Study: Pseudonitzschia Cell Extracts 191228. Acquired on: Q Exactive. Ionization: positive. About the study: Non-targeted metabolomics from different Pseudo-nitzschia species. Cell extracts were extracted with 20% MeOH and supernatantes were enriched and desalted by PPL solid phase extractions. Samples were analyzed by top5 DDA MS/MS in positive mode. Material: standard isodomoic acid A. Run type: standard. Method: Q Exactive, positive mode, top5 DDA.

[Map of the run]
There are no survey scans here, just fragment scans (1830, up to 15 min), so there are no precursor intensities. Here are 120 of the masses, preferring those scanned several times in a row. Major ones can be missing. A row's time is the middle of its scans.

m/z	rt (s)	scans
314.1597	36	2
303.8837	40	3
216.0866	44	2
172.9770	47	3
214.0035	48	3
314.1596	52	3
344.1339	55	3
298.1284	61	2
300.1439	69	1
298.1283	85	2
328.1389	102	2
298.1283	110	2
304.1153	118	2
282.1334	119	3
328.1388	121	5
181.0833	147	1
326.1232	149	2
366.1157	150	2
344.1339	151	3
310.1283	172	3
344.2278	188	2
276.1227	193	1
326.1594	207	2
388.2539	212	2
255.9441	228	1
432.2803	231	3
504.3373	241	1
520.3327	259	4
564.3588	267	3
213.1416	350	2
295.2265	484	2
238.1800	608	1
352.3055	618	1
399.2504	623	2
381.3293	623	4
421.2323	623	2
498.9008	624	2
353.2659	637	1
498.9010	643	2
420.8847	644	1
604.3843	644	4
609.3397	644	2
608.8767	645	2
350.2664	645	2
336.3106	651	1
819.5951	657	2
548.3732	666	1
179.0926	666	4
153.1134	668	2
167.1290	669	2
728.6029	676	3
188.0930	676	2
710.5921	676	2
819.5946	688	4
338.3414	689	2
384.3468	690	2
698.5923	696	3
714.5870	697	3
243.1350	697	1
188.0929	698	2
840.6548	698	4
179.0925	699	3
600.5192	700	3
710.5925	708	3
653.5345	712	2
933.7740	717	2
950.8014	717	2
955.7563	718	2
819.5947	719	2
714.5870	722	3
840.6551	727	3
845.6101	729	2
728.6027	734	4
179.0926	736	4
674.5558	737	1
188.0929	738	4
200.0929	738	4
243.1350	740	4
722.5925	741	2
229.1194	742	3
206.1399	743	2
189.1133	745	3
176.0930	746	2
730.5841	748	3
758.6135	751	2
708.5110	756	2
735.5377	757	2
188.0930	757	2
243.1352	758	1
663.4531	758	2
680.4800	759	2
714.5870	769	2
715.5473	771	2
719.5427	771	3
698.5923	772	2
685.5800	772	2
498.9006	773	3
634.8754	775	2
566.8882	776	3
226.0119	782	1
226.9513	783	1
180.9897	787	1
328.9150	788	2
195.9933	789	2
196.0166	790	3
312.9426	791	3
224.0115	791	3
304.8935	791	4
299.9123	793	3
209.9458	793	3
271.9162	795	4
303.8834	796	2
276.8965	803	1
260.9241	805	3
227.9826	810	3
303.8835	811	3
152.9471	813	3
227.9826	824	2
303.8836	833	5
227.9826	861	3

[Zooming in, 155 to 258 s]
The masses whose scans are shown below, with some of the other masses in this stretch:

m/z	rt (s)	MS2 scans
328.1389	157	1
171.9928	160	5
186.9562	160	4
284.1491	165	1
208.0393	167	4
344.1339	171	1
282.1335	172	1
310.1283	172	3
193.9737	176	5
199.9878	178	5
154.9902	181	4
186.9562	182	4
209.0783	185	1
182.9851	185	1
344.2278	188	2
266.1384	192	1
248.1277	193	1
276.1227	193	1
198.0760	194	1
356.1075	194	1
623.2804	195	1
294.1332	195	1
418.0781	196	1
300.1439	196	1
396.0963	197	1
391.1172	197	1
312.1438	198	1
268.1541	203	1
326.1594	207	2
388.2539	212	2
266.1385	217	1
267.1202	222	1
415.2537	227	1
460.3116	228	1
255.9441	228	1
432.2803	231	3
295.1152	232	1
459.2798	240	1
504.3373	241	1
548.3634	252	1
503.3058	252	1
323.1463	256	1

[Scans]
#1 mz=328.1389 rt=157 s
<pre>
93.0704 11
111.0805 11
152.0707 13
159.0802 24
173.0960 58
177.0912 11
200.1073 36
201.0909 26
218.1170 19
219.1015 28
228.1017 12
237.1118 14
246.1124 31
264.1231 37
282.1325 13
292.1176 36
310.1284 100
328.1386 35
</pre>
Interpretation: C15H22NO7+; most likely C15H21NO7 as [M+H]+. No structure assigned. Likely class: Carboxylic acids and derivatives.
Fragment ions:
  93.0704: C7H9+
  111.0805: C7H11O+
  152.0707: C8H10NO2+
  159.0802: C11H11O+
  173.0960: C12H13O+
  177.0912: C11H13O2+
  200.1073: C13H14NO+
  201.0909: C13H13O2+
  219.1015: C13H15O3+
  228.1017: C14H14NO2+
  237.1118: C13H17O4+ (C2H5NO3 lost)
  246.1124: C14H16NO3+
  264.1231: C14H18NO4+ (CH2O2 + H2O lost)
  328.1386: precursor

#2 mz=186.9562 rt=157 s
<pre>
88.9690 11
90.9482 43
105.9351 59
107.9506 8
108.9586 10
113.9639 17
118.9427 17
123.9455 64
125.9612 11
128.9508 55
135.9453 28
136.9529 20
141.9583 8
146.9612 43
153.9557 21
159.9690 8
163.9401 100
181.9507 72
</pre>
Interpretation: Reads as inorganic or metal-containing ion.

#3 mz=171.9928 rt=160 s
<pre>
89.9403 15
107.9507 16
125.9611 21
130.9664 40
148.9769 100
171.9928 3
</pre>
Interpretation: Reads as inorganic or metal-containing ion.

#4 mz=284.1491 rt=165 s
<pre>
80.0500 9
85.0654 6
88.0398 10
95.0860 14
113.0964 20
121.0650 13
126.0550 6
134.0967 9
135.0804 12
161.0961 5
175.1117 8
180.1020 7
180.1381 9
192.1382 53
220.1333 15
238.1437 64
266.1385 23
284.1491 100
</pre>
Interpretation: C14H22NO5+; most likely C14H21NO5 as [M+H]+. No structure assigned.
Ranked candidates for C14H21NO5 [M+H]+:
  CC(=O)CCC=C(C)C1CNC(C(=O)O)C1CC(=O)O (in silico) 0.18
  something else 0.82
Fragment ions:
  80.0500: C5H6N+
  85.0654: C5H9O+
  88.0398: C3H6NO2+
  95.0860: C7H11+
  113.0964: C7H13O+
  121.0650: C8H9O+
  126.0550: C6H8NO2+
  134.0967: C9H12N+
  135.0804: C9H11O+
  161.0961: C11H13O+
  175.1117: C12H15O+
  180.1020: C10H14NO2+
  180.1381: C11H18NO+
  192.1382: C12H18NO+ (C2H4O4 lost)
  220.1333: C13H18NO2+ (CH2O2 + H2O lost)
  238.1437: C13H20NO3+ (CH2O2 lost)
  266.1385: C14H20NO4+ (H2O lost)
  284.1491: precursor

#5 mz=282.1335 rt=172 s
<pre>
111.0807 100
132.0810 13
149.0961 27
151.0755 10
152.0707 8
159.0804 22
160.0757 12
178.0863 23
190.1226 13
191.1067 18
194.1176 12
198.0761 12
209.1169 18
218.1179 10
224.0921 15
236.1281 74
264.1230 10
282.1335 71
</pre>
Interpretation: C14H20NO5+; most likely C14H19NO5 as [M+H]+. No structure assigned.
Ranked candidates for C14H19NO5 [M+H]+:
  CC(=O)C=CC=C(C)C1CNC(C(=O)O)C1CC(=O)O (in silico) 0.21
  something else 0.79
Fragment ions:
  111.0807: C7H11O+
  132.0810: C9H10N+
  149.0961: C10H13O+
  151.0755: C9H11O2+
  152.0707: C8H10NO2+
  159.0804: C11H11O+
  160.0757: C10H10NO+
  178.0863: C10H12NO2+
  190.1226: C12H16NO+ (C2H4O4 lost)
  191.1067: C12H15O2+ (C2H5NO3 lost)
  194.1176: C11H16NO2+ (C3H4O3 lost)
  198.0761: C9H12NO4+ (C5H8O lost)
  209.1169: C12H17O3+ (C2H3NO2 lost)
  218.1179: C13H16NO2+ (CH2O2 + H2O lost)
  224.0921: C11H14NO4+ (C3H6O lost)
  236.1281: C13H18NO3+ (CH2O2 lost)
  264.1230: C14H18NO4+ (H2O lost)
  282.1335: precursor

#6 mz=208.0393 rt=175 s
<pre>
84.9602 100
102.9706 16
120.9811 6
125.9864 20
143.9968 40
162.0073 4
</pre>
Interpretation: Probably not a sample metabolite as such: calcium adduct ion, CaC7H10N3O2+.

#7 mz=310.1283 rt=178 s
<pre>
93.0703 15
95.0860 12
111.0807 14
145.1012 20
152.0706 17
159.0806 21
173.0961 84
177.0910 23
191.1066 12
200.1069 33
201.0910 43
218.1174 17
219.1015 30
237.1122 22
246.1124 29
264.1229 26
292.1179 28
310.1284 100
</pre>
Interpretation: Composition C15H20NO6+; not identified further.
Fragment ions:
  93.0703: C7H9+
  95.0860: C7H11+
  111.0807: C7H11O+
  145.1012: C11H13+
  152.0706: C8H10NO2+
  159.0806: C11H11O+
  173.0961: C12H13O+
  177.0910: C11H13O2+
  191.1066: C12H15O2+
  200.1069: C13H14NO+
  201.0910: C13H13O2+
  218.1174: C13H16NO2+ (C2H4O4 lost)
  219.1015: C13H15O3+ (C2H5NO3 lost)
  237.1122: C13H17O4+ (C2H3NO2 lost)
  246.1124: C14H16NO3+ (CH2O2 + H2O lost)
  264.1229: C14H18NO4+ (CH2O2 lost)
  292.1179: C15H18NO5+ (H2O lost)
  310.1284: precursor

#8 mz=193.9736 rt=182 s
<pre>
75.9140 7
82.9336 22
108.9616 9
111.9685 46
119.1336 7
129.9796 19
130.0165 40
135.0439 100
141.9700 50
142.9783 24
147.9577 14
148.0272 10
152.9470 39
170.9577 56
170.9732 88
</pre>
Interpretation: Reads as inorganic or metal-containing ion.

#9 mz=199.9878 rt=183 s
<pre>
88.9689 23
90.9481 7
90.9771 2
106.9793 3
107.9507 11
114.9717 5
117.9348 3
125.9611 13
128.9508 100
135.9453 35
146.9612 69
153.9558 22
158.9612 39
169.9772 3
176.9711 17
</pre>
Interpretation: Reads as inorganic or metal-containing ion.

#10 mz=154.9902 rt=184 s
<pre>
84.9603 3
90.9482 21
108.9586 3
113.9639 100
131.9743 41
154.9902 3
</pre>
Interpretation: Reads as inorganic or metal-containing ion.

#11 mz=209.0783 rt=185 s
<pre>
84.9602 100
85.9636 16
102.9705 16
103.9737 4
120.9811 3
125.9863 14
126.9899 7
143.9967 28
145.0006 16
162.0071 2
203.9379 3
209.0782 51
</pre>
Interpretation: Composition C9H14NaO4+; not identified further. This ion alone may not settle the call. Much of the strong signal is not assigned to this ion.

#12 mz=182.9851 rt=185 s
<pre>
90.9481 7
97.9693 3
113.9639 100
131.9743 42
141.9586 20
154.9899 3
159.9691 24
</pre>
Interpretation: Reads as inorganic or metal-containing ion.

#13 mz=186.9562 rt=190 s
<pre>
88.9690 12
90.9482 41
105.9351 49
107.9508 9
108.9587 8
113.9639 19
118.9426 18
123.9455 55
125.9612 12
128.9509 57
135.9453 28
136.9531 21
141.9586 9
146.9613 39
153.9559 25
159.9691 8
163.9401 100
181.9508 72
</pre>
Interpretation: Reads as inorganic or metal-containing ion.

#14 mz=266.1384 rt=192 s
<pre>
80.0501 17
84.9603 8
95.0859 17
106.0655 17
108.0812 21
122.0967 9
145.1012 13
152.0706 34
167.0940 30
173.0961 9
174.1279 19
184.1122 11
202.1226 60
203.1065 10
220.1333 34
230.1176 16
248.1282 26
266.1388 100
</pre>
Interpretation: Composition C14H20NO4+; not identified further. Possibly formed in the source.
Fragment ions:
  80.0501: C5H6N+
  95.0859: C7H11+
  106.0655: C7H8N+
  108.0812: C7H10N+
  122.0967: C8H12N+
  145.1012: C11H13+
  152.0706: C8H10NO2+
  167.0940: C9H13NO2+•
  173.0961: C12H13O+ (C2H7NO3 lost)
  174.1279: C12H16N+ (C2H4O4 lost)
  184.1122: C13H14N+
  202.1226: C13H16NO+ (CH2O2 + H2O lost)
  203.1065: C13H15O2+ (CH5NO2 lost)
  220.1333: C13H18NO2+ (CH2O2 lost)
  230.1176: C14H16NO2+ (2 H2O lost)
  248.1282: C14H18NO3+ (H2O lost)
  266.1388: precursor

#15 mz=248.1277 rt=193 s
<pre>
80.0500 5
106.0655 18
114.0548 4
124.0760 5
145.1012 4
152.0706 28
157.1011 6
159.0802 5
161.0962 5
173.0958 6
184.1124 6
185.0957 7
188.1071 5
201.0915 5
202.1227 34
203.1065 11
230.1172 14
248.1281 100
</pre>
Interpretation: Composition C14H18NO3+; not identified further. Possibly formed in the source.
Fragment ions:
  80.0500: C5H6N+
  106.0655: C7H8N+
  114.0548: C5H8NO2+
  124.0760: C7H10NO+
  145.1012: C11H13+
  152.0706: C8H10NO2+ (C6H8O lost)
  157.1011: C12H13+ (C2H5NO3 lost)
  159.0802: C11H11O+ (C3H7NO2 lost)
  161.0962: C11H13O+ (C3H5NO2 lost)
  173.0958: C12H13O+ (C2H5NO2 lost)
  184.1124: C13H14N+ (CH2O2 + H2O lost)
  185.0957: C13H13O+ (CH5NO2 lost)
  188.1071: C12H14NO+ (C2H4O2 lost)
  201.0915: C13H13O2+ (CH5NO lost)
  202.1227: C13H16NO+ (CH2O2 lost)
  203.1065: C13H15O2+ (CH3NO lost)
  230.1172: C14H16NO2+ (H2O lost)
  248.1281: precursor

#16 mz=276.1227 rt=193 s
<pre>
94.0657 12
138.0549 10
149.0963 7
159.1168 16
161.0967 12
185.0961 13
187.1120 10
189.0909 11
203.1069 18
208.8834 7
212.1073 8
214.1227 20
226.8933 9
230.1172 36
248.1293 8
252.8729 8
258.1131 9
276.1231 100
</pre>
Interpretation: Composition C15H18NO4+; not identified further.
Fragment ions:
  94.0657: C6H8N+
  138.0549: C7H8NO2+
  149.0963: C10H13O+
  159.1168: C12H15+
  161.0967: C11H13O+
  185.0961: C13H13O+ (C2H5NO3 lost)
  187.1120: C13H15O+ (C2H3NO3 lost)
  189.0909: C12H13O2+ (C3H5NO2 lost)
  203.1069: C13H15O2+ (C2H3NO2 lost)
  212.1073: C14H14NO+ (CH2O2 + H2O lost)
  214.1227: C14H16NO+ (CH2O3 lost)
  230.1172: C14H16NO2+ (CH2O2 lost)
  248.1293: C14H18NO3+ (CO lost)
  258.1131: C15H16NO3+ (H2O lost)
  276.1231: precursor

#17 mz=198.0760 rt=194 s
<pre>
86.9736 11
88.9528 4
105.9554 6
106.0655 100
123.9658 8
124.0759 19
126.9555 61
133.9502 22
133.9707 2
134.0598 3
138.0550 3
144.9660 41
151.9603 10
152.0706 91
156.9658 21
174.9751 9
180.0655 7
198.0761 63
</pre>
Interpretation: Composition C9H12NO4+; not identified further.
Fragment ions:
  106.0655: C7H8N+ (C2H4O4 lost)
  124.0759: C7H10NO+ (C2H2O3 lost)
  152.0706: C8H10NO2+ (CH2O2 lost)
  180.0655: C9H10NO3+ (H2O lost)
  198.0761: precursor

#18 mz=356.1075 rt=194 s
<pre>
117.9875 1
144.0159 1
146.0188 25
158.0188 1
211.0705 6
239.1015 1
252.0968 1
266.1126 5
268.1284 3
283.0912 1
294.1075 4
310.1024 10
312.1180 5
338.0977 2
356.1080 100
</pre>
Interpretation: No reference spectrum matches. No formula scored well. Precursor loses CO2 to 312.1180, CH2O2 to 310.1024.

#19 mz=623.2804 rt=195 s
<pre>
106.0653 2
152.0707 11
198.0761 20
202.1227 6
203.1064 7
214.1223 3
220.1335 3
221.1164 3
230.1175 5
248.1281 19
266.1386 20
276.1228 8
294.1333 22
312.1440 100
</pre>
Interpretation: Ion formula probably C30H43N2O12+. This ion alone may not settle the call.

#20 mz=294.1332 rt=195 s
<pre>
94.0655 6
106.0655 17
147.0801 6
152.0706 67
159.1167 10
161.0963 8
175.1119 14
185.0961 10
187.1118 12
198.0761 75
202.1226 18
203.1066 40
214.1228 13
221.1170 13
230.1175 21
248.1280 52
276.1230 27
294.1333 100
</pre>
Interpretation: Composition C15H20NO5+; not identified further.
Ranked candidates for C15H21NO6 [M+H-H2O]+:
  Domoic acid, CC(=CC=CC(C)C(=O)O)C1CNC(C(=O)O)C1CC(=O)O 0.25
  something else 0.75
Fragment ions:
  94.0655: C6H8N+
  106.0655: C7H8N+
  147.0801: C10H11O+
  152.0706: C8H10NO2+
  159.1167: C12H15+
  161.0963: C11H13O+
  175.1119: C12H15O+
  185.0961: C13H13O+
  187.1118: C13H15O+
  198.0761: C9H12NO4+ (C6H8O lost)
  202.1226: C13H16NO+ (C2H4O4 lost)
  203.1066: C13H15O2+ (C2H5NO3 lost)
  214.1228: C14H16NO+ (CH4O4 lost)
  221.1170: C13H17O3+ (C2H3NO2 lost)
  230.1175: C14H16NO2+ (CH2O2 + H2O lost)
  248.1280: C14H18NO3+ (CH2O2 lost)
  276.1230: C15H18NO4+ (H2O lost)
  294.1333: precursor

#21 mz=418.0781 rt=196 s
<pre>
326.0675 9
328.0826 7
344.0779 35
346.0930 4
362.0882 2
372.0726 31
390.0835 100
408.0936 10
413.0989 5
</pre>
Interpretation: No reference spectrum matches. Candidate ion formulas, none certain: C20H20NO5S2+ 0.52. Top candidate: [M+H]+ of C20H19NO5S2. Assuming C20H20NO5S2+: fragments: 390.0835 C19H20NO4S2+, 372.0726 C19H18NO3S2+, 346.0930 C18H20NO2S2+, 344.0779 C18H18NO2S2+, 328.0826 C18H18NOS2+, 326.0675 C18H16NOS2+. Precursor loses CO to 390.0835, C2H2O3 to 344.0779.

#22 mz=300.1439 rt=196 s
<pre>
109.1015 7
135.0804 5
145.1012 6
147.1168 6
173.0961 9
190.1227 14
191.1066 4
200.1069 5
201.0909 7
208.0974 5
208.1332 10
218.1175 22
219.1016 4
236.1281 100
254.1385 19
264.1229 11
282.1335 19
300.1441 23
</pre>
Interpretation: C14H22NO6+; most likely C14H21NO6 as [M+H]+. No structure assigned.
Fragment ions:
  109.1015: C8H13+
  135.0804: C9H11O+
  145.1012: C11H13+
  147.1168: C11H15+
  173.0961: C12H13O+
  190.1227: C12H16NO+
  191.1066: C12H15O2+
  200.1069: C13H14NO+
  201.0909: C13H13O2+
  208.0974: C11H14NO3+ (C3H8O3 lost)
  208.1332: C12H18NO2+ (C2H4O4 lost)
  218.1175: C13H16NO2+
  219.1016: C13H15O3+
  236.1281: C13H18NO3+ (CH2O2 + H2O lost)
  254.1385: C13H20NO4+ (CH2O2 lost)
  264.1229: C14H18NO4+ (2 H2O lost)
  282.1335: C14H20NO5+ (H2O lost)
  300.1441: precursor

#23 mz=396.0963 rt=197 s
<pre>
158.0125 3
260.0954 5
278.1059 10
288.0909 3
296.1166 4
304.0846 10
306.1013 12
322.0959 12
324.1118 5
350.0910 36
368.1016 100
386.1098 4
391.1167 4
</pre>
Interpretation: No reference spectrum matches. Candidate ion formulas, none certain: C14H22NO10S+ 0.21. Precursor loses CO to 368.1016, CH2O2 to 350.0910, C2H2O3 to 322.0959.

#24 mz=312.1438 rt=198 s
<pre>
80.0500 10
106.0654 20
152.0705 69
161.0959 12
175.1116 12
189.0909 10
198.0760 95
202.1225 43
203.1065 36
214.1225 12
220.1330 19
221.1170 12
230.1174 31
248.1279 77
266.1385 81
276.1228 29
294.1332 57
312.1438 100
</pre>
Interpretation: [M+H]+ of C15H21NO6; a weak lead is Domoic acid, CC(=CC=CC(C)C(=O)O)C1CNC(C(=O)O)C1CC(=O)O or something close to it.
Ranked candidates for C15H21NO6 [M+H]+:
  Domoic acid, CC(=CC=CC(C)C(=O)O)C1CNC(C(=O)O)C1CC(=O)O 0.46
  something else 0.54
Fragment ions:
  80.0500: C5H6N+
  106.0654: C7H8N+
  152.0705: C8H10NO2+
  161.0959: C11H13O+
  175.1116: C12H15O+
  189.0909: C12H13O2+
  198.0760: C9H12NO4+
  202.1225: C13H16NO+
  203.1065: C13H15O2+
  214.1225: C14H16NO+
  220.1330: C13H18NO2+ (C2H4O4 lost)
  221.1170: C13H17O3+ (C2H5NO3 lost)
  230.1174: C14H16NO2+
  248.1279: C14H18NO3+ (CH2O2 + H2O lost)
  266.1385: C14H20NO4+ (CH2O2 lost)
  312.1438: precursor

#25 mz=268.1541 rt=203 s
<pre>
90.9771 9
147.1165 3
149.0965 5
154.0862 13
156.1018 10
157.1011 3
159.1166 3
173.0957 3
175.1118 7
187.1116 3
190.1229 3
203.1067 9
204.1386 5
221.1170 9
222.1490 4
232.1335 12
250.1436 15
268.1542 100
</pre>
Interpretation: C14H22NO4+; most likely C14H21NO4 as [M+H]+. No structure assigned.
Ranked candidates for C14H21NO4 [M+H]+:
  CC(=CCC=C(C)C1CNCC1CC(=O)O)C(=O)O (in silico) 0.11
  azacyclopentadecane-4,7,10,13-tetrone, O=C1CCNCCC(=O)CCC(=O)CCC(=O)CC1 0.03
  something else 0.86
Fragment ions:
  147.1165: C11H15+
  149.0965: C10H13O+
  154.0862: C8H12NO2+
  156.1018: C8H14NO2+
  157.1011: C12H13+
  159.1166: C12H15+
  173.0957: C12H13O+
  175.1118: C12H15O+ (C2H7NO3 lost)
  187.1116: C13H15O+
  190.1229: C12H16NO+ (C2H6O3 lost)
  203.1067: C13H15O2+
  204.1386: C13H18NO+ (CH2O2 + H2O lost)
  221.1170: C13H17O3+ (CH5NO lost)
  222.1490: C13H20NO2+ (CH2O2 lost)
  232.1335: C14H18NO2+ (2 H2O lost)
  250.1436: C14H20NO3+ (H2O lost)
  268.1542: precursor

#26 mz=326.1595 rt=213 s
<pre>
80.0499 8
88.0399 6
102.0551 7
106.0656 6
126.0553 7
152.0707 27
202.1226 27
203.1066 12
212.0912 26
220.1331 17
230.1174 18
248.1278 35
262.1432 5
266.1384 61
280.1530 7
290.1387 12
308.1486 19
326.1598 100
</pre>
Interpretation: C16H24NO6+; most likely C16H23NO6 as [M+H]+. No structure assigned.

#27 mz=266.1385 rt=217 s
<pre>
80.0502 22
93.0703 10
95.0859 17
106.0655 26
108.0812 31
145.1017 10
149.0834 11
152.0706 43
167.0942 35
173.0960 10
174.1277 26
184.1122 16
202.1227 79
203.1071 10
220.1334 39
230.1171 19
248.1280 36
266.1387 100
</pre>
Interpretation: Composition C14H20NO4+; not identified further. Possibly formed in the source.
Fragment ions:
  80.0502: C5H6N+
  93.0703: C7H9+
  95.0859: C7H11+
  106.0655: C7H8N+
  108.0812: C7H10N+
  145.1017: C11H13+
  149.0834: C9H11NO+•
  152.0706: C8H10NO2+
  167.0942: C9H13NO2+•
  173.0960: C12H13O+ (C2H7NO3 lost)
  174.1277: C12H16N+ (C2H4O4 lost)
  184.1122: C13H14N+
  202.1227: C13H16NO+ (CH2O2 + H2O lost)
  203.1071: C13H15O2+ (CH5NO2 lost)
  220.1334: C13H18NO2+ (CH2O2 lost)
  248.1280: C14H18NO3+ (H2O lost)
  266.1387: precursor

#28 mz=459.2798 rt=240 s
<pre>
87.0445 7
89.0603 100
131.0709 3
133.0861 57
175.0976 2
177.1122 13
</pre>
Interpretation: Composition C20H43O11+; not identified further.
Fragment ions:
  87.0445: C4H7O2+
  89.0603: C4H9O2+
  133.0861: C6H13O3+
  177.1122: C8H17O4+

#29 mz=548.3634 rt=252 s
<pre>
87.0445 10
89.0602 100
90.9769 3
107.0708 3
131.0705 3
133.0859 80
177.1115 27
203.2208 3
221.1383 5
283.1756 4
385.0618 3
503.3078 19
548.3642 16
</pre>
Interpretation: C24H54NO12+; most likely C24H50O12 as [M+NH4]+. No structure assigned.
Ranked candidates for C24H50O12 [M+NH4]+:
  CCOCCOCCOCCOCCOCCOCCOCCOCCOCCOCCOCCO (in silico) 0.13
  something else 0.87
Fragment ions:
  87.0445: C4H7O2+
  89.0602: C4H9O2+
  133.0859: C6H13O3+
  221.1383: C10H21O5+
  503.3078: C22H47O12+ (C2H7N lost)
  548.3642: precursor

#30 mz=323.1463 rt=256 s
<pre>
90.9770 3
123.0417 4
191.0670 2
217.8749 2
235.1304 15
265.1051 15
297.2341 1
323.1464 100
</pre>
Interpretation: C15H24NaO6+; most likely C15H24O6 as [M+Na]+. No structure assigned.
Fragment ions:
  123.0417: C5H8NaO2+
  235.1304: C12H20NaO3+ (C3H4O3 lost)
  265.1051: C12H18NaO5+ (C3H6O lost)
  323.1464: precursor

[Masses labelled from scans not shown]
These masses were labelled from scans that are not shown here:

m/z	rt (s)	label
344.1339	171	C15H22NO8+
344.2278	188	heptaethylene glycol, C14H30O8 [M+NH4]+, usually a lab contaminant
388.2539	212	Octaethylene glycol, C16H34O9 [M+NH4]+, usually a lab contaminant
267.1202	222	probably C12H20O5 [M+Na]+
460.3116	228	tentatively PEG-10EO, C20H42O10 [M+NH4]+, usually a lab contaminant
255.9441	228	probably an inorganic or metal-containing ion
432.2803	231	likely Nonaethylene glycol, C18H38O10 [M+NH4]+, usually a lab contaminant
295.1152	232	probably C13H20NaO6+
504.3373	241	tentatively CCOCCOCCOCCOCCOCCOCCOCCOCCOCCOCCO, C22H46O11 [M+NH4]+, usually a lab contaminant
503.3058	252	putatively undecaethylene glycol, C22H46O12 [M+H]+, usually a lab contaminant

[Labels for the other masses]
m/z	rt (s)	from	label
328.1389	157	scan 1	probably C15H21NO7 [M+H]+
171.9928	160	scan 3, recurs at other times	probably an inorganic or metal-containing ion (perhaps background, or a peak's tail)
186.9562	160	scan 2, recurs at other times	probably an inorganic or metal-containing ion (perhaps background, or a peak's tail)
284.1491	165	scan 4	probably C14H21NO5 [M+H]+
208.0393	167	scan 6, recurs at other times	probably a calcium adduct ion (perhaps background, or a peak's tail)
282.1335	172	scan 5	probably C14H19NO5 [M+H]+
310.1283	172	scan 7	C15H20NO6+
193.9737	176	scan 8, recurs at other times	probably an inorganic or metal-containing ion (perhaps background, or a peak's tail)
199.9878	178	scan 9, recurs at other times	probably an inorganic or metal-containing ion (perhaps background, or a peak's tail)
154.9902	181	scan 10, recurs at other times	probably an inorganic or metal-containing ion (perhaps background, or a peak's tail)
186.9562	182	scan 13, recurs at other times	probably an inorganic or metal-containing ion (perhaps background, or a peak's tail)
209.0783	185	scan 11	probably C9H14NaO4+ (the spectrum may be mixed)
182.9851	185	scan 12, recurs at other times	probably an inorganic or metal-containing ion (perhaps background, or a peak's tail)
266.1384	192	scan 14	C14H20NO4+
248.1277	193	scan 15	C14H18NO3+
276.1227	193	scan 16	C15H18NO4+
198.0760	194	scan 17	C9H12NO4+
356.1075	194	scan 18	unassigned
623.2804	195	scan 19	tentatively C30H43N2O12+
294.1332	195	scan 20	C15H20NO5+
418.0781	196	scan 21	unassigned
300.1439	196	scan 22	probably C14H21NO6 [M+H]+
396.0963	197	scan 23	unassigned
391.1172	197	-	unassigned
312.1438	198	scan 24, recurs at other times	tentatively Domoic acid or an isomer, C15H21NO6 [M+H]+ (perhaps background, or a peak's tail)
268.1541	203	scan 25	probably C14H21NO4 [M+H]+
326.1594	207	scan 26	probably C16H23NO6 [M+H]+
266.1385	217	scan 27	C14H20NO4+
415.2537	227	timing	probably [M+H]+ of the molecule that gives 432.2803 (likely Nonaethylene glycol), usually a lab contaminant
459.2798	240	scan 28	C20H43O11+
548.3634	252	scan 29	probably C24H50O12 [M+NH4]+
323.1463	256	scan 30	probably C15H24O6 [M+Na]+

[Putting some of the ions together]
- At 231 s, 2 masses probably come from one molecule, likely Nonaethylene glycol (C18H38O10), usually a lab contaminant: 432.2803 [M+NH4]+ and 415.2537 [M+H]+.